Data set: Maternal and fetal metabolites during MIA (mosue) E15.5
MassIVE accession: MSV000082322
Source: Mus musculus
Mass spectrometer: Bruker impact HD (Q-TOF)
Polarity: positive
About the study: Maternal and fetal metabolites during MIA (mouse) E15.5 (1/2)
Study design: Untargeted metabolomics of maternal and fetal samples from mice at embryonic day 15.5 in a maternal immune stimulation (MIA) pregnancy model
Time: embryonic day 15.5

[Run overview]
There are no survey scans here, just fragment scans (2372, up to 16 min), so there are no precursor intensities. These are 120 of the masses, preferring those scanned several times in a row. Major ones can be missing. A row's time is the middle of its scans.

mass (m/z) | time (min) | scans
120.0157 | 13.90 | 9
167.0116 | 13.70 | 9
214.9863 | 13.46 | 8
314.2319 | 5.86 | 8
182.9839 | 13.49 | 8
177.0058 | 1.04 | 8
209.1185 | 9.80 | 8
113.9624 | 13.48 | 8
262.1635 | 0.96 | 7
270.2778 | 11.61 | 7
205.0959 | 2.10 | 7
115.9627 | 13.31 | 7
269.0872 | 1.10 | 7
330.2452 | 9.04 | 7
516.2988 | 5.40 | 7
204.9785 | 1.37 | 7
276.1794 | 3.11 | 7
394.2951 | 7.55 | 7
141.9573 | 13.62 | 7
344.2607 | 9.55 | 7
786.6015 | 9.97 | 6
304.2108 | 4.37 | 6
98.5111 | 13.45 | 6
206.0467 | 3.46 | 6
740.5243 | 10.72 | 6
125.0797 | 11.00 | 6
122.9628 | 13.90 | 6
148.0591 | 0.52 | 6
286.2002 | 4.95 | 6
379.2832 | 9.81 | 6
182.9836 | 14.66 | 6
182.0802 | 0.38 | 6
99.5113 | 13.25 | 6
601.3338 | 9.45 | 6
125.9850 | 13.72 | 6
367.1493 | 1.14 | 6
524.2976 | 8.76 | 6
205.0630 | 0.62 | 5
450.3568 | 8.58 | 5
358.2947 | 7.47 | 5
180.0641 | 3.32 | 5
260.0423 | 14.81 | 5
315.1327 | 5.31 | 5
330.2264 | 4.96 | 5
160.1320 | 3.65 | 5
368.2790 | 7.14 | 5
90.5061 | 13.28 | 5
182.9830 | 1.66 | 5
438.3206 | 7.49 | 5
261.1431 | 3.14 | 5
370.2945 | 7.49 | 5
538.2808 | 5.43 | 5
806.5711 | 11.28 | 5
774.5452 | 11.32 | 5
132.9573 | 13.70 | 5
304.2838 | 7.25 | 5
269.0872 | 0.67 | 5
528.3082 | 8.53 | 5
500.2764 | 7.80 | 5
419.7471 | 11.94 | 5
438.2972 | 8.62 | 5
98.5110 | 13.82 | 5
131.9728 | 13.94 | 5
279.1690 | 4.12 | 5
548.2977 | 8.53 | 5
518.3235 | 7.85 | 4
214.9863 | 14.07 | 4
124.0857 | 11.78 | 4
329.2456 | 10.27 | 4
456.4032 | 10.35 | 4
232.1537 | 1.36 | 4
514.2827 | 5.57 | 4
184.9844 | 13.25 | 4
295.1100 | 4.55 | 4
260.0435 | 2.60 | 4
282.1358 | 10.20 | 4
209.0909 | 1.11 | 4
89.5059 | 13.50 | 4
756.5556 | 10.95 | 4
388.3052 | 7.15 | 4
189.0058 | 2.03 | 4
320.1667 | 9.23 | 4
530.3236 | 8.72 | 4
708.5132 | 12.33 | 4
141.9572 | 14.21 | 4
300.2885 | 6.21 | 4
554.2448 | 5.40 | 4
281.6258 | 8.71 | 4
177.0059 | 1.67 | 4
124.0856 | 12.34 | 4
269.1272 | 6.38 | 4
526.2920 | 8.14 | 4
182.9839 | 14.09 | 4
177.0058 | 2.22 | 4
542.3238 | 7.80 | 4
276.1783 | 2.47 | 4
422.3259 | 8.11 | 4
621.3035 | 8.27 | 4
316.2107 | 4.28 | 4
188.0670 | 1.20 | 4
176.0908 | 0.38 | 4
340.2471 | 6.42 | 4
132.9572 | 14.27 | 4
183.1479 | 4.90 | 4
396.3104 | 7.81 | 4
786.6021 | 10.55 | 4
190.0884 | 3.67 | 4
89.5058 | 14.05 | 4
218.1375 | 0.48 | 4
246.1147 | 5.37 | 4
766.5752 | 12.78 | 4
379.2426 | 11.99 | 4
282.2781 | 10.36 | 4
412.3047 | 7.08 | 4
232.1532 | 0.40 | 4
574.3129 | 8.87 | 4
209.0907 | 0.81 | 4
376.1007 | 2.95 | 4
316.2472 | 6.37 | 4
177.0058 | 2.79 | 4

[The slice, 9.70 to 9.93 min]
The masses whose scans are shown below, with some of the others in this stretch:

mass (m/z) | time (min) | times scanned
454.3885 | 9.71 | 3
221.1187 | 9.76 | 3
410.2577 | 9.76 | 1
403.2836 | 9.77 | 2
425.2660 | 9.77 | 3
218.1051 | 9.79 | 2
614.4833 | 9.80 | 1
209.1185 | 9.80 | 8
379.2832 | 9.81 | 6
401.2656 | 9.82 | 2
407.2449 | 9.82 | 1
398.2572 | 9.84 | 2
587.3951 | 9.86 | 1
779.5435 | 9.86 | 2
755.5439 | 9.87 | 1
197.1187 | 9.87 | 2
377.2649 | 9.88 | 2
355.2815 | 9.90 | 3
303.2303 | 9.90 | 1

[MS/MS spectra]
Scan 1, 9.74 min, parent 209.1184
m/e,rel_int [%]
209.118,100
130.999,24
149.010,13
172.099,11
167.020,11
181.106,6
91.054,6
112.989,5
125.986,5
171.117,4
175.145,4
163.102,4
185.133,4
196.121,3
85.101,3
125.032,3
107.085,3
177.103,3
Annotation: Low-mass fragments fit 171.117 C13H15+, 107.085 C8H11+, 91.054 C7H7+, 85.101 C6H13+.

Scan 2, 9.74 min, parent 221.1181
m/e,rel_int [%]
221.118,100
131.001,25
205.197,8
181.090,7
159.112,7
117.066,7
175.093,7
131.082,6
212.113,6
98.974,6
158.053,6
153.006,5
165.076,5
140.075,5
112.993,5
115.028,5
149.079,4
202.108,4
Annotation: Not annotated.

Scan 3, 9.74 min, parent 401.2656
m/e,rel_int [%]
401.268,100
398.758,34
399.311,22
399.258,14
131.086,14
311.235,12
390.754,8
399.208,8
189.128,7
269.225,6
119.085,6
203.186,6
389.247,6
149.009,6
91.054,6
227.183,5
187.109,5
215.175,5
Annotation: Mass differences fit C5H8O4 to 269.225. Low-mass fragments fit 119.085 C9H11+, 91.054 C7H7+.

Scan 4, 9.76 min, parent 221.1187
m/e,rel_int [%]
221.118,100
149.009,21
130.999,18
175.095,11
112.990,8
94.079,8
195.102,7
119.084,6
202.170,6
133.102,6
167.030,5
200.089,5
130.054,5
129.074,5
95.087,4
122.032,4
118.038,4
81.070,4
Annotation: Mass differences fit C3H9NO2 to 130.054. Low-mass fragments fit 81.070 C6H9+.

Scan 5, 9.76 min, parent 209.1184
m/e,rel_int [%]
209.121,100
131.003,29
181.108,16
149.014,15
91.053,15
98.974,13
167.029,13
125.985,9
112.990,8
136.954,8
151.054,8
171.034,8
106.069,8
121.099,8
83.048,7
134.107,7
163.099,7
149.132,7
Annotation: Low-mass fragments fit 149.132 C11H17+.

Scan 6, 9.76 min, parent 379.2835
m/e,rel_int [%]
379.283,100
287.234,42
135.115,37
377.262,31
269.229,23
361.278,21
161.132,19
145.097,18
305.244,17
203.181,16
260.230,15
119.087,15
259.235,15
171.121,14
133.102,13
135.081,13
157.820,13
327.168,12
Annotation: Ion C23H39O4+, likely [M+H]+ of C23H38O4; structure open.

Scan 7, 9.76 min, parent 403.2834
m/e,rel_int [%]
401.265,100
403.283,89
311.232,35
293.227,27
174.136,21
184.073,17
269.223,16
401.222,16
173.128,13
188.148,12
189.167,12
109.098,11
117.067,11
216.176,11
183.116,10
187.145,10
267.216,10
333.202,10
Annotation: Tentative composition C25H39O4+.

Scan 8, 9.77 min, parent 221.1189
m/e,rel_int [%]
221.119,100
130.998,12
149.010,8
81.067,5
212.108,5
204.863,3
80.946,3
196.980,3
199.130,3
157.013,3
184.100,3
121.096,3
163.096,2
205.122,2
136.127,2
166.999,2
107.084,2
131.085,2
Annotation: Low-mass fragments fit 121.096 C4H13N2O2+.

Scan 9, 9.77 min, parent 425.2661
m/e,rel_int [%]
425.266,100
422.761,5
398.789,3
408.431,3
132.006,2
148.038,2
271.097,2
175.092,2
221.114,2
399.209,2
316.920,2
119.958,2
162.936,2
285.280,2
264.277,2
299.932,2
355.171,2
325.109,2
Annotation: Tentative composition C25H38NaO4+. This ion alone may not settle the call.

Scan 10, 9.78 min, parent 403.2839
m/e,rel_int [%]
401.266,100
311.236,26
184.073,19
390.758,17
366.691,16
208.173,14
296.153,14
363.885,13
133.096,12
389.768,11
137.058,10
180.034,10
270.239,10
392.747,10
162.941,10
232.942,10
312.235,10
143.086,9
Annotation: Tentative composition C25H39O4+. A better scan would help confirm this.

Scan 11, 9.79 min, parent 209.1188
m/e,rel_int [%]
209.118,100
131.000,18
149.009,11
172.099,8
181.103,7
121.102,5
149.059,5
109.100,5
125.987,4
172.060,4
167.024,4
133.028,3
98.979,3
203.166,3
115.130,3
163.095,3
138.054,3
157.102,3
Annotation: No confident match or formula.

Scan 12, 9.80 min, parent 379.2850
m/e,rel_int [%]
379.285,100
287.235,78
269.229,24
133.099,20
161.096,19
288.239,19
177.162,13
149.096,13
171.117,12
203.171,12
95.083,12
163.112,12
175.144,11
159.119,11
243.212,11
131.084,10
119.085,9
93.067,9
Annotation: Low-mass fragments fit 163.112 C11H15O+, 149.096 C10H13O+, 131.084 C10H11+, 119.085 C9H11+.

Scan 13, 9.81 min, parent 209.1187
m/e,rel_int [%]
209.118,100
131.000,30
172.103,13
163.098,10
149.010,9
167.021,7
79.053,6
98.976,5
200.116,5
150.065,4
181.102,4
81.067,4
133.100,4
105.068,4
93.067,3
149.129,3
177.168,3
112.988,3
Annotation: Unknown.

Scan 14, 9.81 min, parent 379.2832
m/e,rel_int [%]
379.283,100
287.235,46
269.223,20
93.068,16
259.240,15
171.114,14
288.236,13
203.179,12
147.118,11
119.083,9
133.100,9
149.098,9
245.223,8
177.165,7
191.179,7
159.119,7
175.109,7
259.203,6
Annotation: Composition C23H39O4+; not identified further.
Peaks:
- m/z 93.068 C7H9+
- m/z 133.100 C10H13+
- m/z 171.114 C13H15+
- m/z 175.109 C12H15O+
- m/z 191.179 C14H23+
- m/z 203.179 C15H23+
- m/z 245.223 C18H29+
- m/z 259.203 C18H27O+
- m/z 259.240 C19H31+
- m/z 269.223 C20H29+
- m/z 287.235 C20H31O+ loss of C3H8O3
- m/z 379.283 precursor

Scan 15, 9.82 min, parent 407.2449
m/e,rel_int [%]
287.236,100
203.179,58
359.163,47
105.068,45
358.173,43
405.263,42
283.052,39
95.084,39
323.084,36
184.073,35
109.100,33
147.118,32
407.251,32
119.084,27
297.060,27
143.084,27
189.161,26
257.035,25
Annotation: Low-mass fragments fit 109.100 C8H13+.

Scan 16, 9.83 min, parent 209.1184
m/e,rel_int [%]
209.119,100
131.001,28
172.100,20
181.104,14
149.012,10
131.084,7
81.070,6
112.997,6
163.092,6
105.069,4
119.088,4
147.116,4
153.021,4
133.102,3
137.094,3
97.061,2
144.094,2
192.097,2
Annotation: Low-mass fragments fit 147.116 C11H15+, 81.070 C6H9+.

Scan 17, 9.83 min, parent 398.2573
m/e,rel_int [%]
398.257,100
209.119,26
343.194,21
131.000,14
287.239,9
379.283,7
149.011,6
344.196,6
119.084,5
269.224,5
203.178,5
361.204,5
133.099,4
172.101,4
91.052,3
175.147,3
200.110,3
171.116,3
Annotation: Low-mass fragments fit 171.116 C13H15+.

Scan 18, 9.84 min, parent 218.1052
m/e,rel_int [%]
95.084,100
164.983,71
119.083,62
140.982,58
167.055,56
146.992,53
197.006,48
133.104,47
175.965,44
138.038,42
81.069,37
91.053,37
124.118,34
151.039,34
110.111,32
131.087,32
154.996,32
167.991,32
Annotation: Low-mass fragments fit 81.069 C6H9+.

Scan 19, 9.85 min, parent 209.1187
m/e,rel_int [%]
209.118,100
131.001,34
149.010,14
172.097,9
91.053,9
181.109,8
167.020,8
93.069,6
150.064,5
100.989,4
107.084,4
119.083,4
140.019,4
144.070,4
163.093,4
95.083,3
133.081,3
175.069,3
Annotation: No confident match or formula.

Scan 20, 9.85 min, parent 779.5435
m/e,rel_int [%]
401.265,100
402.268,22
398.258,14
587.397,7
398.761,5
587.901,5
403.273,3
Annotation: Elutes with scan 6, and together they fit one molecule, C23H38O4, as [M+H]+ there and [2M+Na]+ here. Tentatively the lipid MG 20:4 (C23H38O4, [2M+Na]+). This ion alone may not settle the call.

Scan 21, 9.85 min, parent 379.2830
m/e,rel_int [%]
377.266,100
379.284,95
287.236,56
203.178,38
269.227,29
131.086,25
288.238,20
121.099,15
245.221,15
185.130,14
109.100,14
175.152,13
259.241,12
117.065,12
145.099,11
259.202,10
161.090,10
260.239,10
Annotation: Comes out with scan 20, and the two masses fit one molecule, C23H38O4, as [2M+Na]+ there and [M+H]+ here. So this ion is probably C23H39O4+.
Peaks:
- m/z 109.100 C8H13+
- m/z 121.099 C9H13+
- m/z 131.086 C10H11+
- m/z 145.099 C11H13+
- m/z 185.130 C14H17+
- m/z 203.178 C15H23+
- m/z 259.202 C18H27O+
- m/z 259.241 C19H31+
- m/z 287.236 C20H31O+ loss of C3H8O3
- m/z 379.284 precursor

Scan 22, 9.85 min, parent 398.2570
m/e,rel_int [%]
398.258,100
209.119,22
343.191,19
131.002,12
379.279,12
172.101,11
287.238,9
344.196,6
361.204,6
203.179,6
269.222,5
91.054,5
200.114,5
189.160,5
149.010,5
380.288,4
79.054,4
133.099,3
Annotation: Low-mass fragments fit 91.054 C7H7+, 79.054 C6H7+.

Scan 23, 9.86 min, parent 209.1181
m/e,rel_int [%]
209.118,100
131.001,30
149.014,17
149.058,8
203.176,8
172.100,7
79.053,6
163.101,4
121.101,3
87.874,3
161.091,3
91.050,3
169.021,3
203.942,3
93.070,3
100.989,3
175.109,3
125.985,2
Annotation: Low-mass fragments fit 121.101 C9H13+, 93.070 C7H9+, 79.053 C6H7+.

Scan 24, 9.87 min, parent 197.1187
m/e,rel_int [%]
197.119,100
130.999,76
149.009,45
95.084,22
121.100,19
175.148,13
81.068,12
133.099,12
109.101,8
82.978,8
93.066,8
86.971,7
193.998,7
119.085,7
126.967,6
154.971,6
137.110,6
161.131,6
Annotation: Low-mass fragments fit 119.085 C9H11+.

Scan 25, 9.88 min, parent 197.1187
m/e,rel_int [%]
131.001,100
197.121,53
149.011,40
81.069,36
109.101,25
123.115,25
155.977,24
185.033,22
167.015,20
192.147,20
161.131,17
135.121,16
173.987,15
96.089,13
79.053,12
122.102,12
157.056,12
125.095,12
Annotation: Low-mass fragments fit 109.101 C8H13+.

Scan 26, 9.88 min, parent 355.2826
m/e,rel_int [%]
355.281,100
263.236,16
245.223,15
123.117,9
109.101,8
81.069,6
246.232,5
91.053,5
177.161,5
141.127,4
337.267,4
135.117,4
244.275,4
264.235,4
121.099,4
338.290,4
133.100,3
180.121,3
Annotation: Ion C21H39O4+, likely [M+H]+ of C21H38O4; structure open.
Peaks:
- m/z 81.069 C6H9+
- m/z 91.053 C7H7+
- m/z 109.101 C8H13+
- m/z 121.099 C9H13+
- m/z 123.117 C9H15+
- m/z 133.100 C10H13+
- m/z 135.117 C10H15+
- m/z 141.127 C9H17O+
- m/z 177.161 C13H21+
- m/z 245.223 C18H29+
- m/z 263.236 C18H31O+ loss of C3H8O3
- m/z 355.281 precursor

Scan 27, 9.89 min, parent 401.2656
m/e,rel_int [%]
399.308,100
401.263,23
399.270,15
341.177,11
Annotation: Appears at about the same time as scan 20, and the two masses fit one molecule, C23H38O4, as [2M+Na]+ there and [M+Na]+ here. The ion is then C23H38NaO4+.

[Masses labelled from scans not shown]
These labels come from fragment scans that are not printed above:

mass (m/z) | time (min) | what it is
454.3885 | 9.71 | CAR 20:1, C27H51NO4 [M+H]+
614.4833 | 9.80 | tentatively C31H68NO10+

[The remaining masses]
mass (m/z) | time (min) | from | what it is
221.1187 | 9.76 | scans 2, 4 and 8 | unassigned
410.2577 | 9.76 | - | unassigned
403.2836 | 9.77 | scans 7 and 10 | tentatively C25H39O4+
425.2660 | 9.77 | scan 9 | tentatively C25H38NaO4+
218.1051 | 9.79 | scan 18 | unassigned
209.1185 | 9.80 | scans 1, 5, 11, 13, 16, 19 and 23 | unassigned
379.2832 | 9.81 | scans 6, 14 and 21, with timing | probably [M+H]+ of the molecule that gives 779.5435 (tentatively MG 20:4)
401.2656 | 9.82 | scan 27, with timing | probably [M+Na]+ of the molecule that gives 779.5435 (tentatively MG 20:4)
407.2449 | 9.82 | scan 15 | unassigned
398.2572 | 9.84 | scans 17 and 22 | unassigned
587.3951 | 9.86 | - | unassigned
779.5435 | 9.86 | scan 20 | tentatively MG 20:4, C23H38O4 [2M+Na]+
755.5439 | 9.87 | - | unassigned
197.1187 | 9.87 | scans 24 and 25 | unassigned
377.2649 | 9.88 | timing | probably [M+Na]+ of the molecule that gives 355.2815 (C21H38O4)
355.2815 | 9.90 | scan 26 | probably C21H38O4 [M+H]+
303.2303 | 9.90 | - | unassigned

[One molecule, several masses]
- At 9.86 min, 3 masses probably come from one molecule, tentatively MG 20:4 (C23H38O4): 779.5435 [2M+Na]+, 379.2832 [M+H]+ and 401.2656 [M+Na]+.
- At 9.90 min, 2 masses probably come from one molecule, C21H38O4: 355.2815 [M+H]+ and 377.2649 [M+Na]+.